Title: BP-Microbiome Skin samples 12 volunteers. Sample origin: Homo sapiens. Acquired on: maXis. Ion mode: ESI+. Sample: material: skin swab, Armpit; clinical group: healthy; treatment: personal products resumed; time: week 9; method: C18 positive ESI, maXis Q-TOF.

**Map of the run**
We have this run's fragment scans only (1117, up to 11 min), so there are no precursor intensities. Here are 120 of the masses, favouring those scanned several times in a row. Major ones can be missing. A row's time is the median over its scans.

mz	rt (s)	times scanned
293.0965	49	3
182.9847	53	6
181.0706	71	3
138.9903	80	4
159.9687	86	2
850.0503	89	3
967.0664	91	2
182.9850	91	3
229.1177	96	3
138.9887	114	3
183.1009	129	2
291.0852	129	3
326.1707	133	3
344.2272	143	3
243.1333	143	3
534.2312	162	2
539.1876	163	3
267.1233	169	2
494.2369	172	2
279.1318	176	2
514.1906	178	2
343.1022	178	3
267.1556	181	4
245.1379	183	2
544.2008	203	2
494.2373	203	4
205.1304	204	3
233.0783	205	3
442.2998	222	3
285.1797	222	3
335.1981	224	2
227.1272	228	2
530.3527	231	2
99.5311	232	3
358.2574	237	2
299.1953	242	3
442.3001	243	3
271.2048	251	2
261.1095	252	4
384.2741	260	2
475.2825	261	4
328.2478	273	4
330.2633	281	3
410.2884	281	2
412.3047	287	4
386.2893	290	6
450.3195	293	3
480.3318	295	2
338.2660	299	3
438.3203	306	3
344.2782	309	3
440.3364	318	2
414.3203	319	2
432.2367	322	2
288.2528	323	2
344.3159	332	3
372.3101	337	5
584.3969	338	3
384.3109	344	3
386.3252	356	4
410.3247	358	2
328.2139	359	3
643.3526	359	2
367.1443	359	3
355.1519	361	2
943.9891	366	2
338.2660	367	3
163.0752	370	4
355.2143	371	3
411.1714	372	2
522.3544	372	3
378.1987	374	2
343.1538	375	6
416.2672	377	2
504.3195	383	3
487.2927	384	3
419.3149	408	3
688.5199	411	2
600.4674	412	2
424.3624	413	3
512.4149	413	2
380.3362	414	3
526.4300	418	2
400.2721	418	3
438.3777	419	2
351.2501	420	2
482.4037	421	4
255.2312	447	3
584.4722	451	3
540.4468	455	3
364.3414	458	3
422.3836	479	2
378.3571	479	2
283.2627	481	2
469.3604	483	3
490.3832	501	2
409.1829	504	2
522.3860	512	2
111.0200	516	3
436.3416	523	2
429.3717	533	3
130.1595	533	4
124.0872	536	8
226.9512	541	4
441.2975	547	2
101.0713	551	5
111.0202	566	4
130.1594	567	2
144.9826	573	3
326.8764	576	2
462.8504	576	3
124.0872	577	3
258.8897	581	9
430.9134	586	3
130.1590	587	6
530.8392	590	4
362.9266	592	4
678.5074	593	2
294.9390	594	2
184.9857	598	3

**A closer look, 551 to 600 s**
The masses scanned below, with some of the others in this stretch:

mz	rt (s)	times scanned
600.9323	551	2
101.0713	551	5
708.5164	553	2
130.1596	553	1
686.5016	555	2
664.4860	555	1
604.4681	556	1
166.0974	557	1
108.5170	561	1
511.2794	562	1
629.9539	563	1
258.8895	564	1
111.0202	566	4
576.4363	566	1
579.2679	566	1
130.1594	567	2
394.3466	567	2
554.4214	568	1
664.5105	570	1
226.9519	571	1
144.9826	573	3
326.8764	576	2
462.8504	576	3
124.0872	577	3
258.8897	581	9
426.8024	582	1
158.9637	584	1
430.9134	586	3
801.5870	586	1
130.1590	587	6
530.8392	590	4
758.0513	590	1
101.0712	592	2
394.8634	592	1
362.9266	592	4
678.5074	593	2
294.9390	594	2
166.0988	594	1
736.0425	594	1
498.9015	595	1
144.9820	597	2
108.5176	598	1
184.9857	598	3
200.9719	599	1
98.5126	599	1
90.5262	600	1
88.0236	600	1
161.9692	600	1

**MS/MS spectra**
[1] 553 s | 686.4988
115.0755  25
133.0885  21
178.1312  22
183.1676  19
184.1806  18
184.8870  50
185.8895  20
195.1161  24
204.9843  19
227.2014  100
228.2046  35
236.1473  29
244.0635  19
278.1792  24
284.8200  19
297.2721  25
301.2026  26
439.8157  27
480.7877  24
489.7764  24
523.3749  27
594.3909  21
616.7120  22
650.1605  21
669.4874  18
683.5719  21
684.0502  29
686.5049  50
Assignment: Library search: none. No formula scored well.

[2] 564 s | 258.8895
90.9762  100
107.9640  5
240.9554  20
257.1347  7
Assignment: Reads as inorganic or metal-containing ion. A better scan would help confirm this. Confidence 0.74.

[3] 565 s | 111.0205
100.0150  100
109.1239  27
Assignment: Tentative composition C2H8O3P+. A better scan would help confirm this.

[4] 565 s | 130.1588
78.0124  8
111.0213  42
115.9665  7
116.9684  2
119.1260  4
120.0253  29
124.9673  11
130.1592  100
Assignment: Tentative composition C8H20N+.

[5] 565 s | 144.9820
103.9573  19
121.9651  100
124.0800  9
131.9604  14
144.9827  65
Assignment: Reads as inorganic or metal-containing ion. Confidence 0.80.

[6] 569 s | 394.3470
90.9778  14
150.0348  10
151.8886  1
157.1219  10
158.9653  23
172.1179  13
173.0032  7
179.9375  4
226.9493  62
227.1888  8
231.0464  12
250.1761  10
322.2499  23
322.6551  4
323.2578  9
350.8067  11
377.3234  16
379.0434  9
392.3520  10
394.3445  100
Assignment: Composition C28H44N+; not identified further. A better scan would help confirm this.

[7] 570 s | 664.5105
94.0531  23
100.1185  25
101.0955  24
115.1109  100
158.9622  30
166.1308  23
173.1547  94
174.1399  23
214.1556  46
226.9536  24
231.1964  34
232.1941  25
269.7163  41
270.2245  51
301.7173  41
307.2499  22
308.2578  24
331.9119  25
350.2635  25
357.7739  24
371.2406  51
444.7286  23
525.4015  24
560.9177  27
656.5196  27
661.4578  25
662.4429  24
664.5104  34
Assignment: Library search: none. No formula scored well. Low-mass fragments fit 173.1547 C10H21O2+.

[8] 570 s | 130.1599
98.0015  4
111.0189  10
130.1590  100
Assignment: Tentative composition C8H20N+. A better scan would help confirm this.

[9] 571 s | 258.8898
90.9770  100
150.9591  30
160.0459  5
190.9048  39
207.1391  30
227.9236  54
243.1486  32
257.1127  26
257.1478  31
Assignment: Reads as inorganic or metal-containing ion. A better scan would help confirm this. Confidence 0.78.

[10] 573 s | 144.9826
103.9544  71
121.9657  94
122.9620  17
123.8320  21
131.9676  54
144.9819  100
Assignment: Reads as inorganic or metal-containing ion. Confidence 0.80.

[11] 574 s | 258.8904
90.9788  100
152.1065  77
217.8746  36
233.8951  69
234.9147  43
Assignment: Reads as inorganic or metal-containing ion. A better scan would help confirm this. Confidence 0.78.

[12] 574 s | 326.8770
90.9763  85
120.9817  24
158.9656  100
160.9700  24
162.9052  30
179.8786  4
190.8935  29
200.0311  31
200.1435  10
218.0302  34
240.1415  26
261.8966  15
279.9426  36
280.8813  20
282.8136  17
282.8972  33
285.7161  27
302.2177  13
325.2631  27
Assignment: Reads as inorganic or metal-containing ion. A better scan would help confirm this. Confidence 0.78.

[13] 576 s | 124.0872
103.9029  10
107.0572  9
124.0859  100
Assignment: Composition C6H10N3+; not identified further. A better scan would help confirm this.

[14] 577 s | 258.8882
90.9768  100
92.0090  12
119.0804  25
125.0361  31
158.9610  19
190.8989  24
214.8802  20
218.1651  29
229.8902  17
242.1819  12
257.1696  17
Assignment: Reads as inorganic or metal-containing ion. A better scan would help confirm this. Confidence 0.78.

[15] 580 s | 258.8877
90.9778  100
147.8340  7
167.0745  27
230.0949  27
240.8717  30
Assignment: Tentative composition C7H3Cl4O2+. A better scan would help confirm this. Some main peaks are unassigned, so the spectrum may be mixed.

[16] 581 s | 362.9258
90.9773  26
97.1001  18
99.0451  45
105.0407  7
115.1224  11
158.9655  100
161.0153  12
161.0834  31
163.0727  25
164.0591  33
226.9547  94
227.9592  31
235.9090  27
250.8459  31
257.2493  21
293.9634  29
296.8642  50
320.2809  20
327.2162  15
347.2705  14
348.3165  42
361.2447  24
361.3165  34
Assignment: Reads as salt cluster ion. A better scan would help confirm this. Confidence 0.78.

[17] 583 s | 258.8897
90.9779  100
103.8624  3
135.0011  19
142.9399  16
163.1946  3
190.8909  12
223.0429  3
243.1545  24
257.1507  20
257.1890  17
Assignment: Tentative composition C7H3Cl4O2+. A better scan would help confirm this. Some main peaks are unassigned, so the spectrum may be mixed.

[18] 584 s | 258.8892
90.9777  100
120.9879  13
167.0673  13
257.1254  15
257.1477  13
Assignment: Tentative composition C7H3Cl4O2+. A better scan would help confirm this. Some main peaks are unassigned, so the spectrum may be mixed.

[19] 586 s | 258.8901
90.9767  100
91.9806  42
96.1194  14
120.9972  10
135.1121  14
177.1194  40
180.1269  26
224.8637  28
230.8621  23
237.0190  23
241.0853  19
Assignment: Tentative composition C7H3Cl4O2+. A better scan would help confirm this. Some main peaks are unassigned, so the spectrum may be mixed.

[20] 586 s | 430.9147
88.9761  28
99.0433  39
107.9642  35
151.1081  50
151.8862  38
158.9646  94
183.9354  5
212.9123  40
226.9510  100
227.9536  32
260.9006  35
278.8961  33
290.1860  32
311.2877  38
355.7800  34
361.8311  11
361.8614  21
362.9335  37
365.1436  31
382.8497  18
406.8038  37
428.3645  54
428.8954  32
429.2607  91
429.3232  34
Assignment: Reads as salt cluster ion. A better scan would help confirm this. Confidence 0.70.

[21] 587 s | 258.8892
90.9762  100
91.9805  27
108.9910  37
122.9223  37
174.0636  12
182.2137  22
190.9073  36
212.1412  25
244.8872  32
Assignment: Tentative composition C7H3Cl4O2+. A better scan would help confirm this. Some main peaks are unassigned, so the spectrum may be mixed.

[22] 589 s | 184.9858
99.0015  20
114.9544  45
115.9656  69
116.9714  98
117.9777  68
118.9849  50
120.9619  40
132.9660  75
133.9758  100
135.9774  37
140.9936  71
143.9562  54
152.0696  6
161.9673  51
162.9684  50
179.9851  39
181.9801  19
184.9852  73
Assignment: Reads as inorganic or metal-containing ion. Confidence 0.80.

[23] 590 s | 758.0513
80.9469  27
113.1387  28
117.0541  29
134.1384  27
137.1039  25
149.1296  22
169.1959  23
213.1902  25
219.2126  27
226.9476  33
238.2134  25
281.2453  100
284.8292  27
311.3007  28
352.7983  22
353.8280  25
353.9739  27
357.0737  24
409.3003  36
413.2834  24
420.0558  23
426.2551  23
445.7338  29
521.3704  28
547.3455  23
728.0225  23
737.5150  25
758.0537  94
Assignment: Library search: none. No formula scored well. Low-mass fragments fit 169.1959 C12H25+, 117.0541 C5H9O3+.

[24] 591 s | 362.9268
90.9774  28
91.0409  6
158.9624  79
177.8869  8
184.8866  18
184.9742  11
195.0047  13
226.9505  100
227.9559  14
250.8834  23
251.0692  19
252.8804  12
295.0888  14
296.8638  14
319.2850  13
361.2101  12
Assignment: Reads as salt cluster ion. Confidence 0.80.

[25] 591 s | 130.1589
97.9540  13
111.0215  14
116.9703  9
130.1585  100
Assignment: Tentative composition C8H20N+.

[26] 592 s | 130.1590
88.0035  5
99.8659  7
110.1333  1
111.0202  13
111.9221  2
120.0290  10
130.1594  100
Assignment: Tentative composition C8H20N+.

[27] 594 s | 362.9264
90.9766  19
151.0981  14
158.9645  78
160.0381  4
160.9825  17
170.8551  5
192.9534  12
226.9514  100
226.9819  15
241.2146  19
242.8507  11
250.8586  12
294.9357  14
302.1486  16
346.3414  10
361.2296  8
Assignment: Reads as salt cluster ion. A better scan would help confirm this. Confidence 0.77.

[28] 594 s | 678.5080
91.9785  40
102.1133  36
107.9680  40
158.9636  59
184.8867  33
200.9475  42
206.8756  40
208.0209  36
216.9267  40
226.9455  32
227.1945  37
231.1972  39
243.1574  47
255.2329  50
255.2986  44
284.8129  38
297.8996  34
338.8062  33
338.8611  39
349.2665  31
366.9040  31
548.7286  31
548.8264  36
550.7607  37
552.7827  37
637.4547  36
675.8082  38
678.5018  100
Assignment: Tentative composition C36H73NO8P+. Some main peaks are unassigned, so the spectrum may be mixed.

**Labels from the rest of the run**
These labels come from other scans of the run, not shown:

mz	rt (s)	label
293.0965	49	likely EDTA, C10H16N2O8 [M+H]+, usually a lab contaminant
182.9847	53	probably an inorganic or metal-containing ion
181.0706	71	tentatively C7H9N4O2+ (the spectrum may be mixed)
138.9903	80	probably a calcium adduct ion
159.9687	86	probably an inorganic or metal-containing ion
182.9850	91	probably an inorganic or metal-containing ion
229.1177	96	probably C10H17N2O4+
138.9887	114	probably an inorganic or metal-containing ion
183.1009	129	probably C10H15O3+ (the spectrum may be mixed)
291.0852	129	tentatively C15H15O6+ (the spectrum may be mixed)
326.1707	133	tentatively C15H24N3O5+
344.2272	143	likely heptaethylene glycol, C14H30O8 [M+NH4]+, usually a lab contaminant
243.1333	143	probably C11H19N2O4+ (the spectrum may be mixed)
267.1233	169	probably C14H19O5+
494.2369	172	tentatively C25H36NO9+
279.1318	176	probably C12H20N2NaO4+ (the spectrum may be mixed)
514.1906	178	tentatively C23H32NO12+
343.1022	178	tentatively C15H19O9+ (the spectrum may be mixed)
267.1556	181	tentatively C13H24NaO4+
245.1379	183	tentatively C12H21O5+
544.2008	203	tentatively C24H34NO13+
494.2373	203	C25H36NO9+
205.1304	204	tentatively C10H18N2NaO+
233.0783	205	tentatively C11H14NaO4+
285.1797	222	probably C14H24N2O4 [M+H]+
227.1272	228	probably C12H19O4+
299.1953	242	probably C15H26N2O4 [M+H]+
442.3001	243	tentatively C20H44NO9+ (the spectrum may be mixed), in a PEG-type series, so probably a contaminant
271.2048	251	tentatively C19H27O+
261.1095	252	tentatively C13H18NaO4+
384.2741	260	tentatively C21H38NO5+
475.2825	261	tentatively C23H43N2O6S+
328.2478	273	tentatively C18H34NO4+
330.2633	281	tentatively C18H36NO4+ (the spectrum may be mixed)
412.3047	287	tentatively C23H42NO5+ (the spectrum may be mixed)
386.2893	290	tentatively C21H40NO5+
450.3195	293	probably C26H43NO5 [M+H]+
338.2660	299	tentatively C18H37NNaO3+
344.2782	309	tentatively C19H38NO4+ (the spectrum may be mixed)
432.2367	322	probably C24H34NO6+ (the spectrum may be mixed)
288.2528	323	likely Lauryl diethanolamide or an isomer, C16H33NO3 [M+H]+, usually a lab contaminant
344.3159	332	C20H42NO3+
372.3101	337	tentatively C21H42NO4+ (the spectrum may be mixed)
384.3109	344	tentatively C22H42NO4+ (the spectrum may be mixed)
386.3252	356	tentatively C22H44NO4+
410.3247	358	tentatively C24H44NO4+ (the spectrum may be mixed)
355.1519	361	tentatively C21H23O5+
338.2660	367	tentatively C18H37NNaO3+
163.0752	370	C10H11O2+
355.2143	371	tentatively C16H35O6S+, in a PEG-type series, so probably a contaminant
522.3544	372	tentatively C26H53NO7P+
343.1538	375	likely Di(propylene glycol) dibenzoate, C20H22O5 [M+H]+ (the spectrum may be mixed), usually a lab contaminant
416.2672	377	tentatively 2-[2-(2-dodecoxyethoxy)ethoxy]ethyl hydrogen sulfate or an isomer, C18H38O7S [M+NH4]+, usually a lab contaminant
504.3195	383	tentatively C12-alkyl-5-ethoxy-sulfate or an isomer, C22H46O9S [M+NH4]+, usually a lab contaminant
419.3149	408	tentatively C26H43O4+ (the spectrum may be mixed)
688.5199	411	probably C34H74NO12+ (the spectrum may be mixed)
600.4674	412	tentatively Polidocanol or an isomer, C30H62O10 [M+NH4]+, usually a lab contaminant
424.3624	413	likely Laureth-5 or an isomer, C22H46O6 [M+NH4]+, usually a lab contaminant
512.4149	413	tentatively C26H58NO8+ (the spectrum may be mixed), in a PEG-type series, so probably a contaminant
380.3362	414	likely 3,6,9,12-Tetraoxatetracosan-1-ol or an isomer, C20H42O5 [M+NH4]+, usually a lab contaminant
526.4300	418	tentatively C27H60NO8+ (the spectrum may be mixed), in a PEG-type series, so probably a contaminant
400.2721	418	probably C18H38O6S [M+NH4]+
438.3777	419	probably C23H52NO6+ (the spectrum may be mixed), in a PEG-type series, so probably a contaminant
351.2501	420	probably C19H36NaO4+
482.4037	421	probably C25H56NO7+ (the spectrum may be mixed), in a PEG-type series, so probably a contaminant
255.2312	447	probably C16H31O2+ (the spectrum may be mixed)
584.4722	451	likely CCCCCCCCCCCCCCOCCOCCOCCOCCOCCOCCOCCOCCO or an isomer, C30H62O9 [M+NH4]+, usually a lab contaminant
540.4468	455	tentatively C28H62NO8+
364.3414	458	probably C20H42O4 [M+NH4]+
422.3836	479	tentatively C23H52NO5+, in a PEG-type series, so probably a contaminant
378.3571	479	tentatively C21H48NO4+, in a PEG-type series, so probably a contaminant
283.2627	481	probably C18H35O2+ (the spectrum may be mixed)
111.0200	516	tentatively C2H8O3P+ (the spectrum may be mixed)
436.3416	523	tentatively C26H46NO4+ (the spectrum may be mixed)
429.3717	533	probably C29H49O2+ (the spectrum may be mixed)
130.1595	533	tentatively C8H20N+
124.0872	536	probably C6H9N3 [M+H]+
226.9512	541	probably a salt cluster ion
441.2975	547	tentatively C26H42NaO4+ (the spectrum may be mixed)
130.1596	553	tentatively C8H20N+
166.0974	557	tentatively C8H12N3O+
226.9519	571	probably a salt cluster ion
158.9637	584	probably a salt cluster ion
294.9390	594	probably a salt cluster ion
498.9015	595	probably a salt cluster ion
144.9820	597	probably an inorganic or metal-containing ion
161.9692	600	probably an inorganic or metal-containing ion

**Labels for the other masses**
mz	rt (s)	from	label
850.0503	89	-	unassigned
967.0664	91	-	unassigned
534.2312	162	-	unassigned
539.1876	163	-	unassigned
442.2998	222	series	likely a PEG-type polymer or detergent, one of a series 44.026 Da apart in neutral mass
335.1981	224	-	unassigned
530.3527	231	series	likely a PEG-type polymer or detergent, one of a series 44.026 Da apart in neutral mass
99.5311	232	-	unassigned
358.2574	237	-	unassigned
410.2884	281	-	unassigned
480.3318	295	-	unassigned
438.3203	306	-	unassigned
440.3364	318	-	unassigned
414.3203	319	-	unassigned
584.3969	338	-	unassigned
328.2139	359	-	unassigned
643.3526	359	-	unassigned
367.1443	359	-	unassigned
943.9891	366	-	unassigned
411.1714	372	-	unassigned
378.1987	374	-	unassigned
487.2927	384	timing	probably [M+H]+ of the molecule that gives 504.3195 (tentatively C12-alkyl-5-ethoxy-sulfate or an isomer), usually a lab contaminant
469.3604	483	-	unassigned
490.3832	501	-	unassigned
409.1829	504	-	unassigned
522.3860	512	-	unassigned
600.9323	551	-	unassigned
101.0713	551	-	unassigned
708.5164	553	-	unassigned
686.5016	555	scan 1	unassigned
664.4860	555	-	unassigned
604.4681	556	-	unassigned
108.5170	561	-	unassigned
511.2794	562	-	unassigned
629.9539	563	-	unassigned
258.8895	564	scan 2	probably an inorganic or metal-containing ion
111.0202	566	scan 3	tentatively C2H8O3P+
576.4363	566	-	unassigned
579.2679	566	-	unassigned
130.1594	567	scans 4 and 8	tentatively C8H20N+
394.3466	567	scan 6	probably C28H44N+
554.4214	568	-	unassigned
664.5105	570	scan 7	unassigned
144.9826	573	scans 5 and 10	probably an inorganic or metal-containing ion
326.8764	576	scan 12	probably an inorganic or metal-containing ion
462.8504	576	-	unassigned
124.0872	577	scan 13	probably C6H10N3+
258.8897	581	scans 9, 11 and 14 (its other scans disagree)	probably an inorganic or metal-containing ion
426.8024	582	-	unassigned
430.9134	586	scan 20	probably a salt cluster ion
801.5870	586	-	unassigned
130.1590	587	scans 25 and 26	tentatively C8H20N+
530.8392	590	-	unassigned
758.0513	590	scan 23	unassigned
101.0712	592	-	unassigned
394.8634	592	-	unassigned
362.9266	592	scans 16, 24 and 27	probably a salt cluster ion
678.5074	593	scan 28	tentatively C36H73NO8P+ (the spectrum may be mixed)
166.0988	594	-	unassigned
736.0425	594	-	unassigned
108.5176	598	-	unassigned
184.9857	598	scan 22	probably an inorganic or metal-containing ion
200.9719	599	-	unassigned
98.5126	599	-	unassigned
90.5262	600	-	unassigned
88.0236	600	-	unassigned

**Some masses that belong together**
- At 383 s, 2 masses probably come from one molecule, tentatively C12-alkyl-5-ethoxy-sulfate or an isomer (C22H46O9S), usually a lab contaminant: 504.3195 [M+NH4]+ and 487.2927 [M+H]+.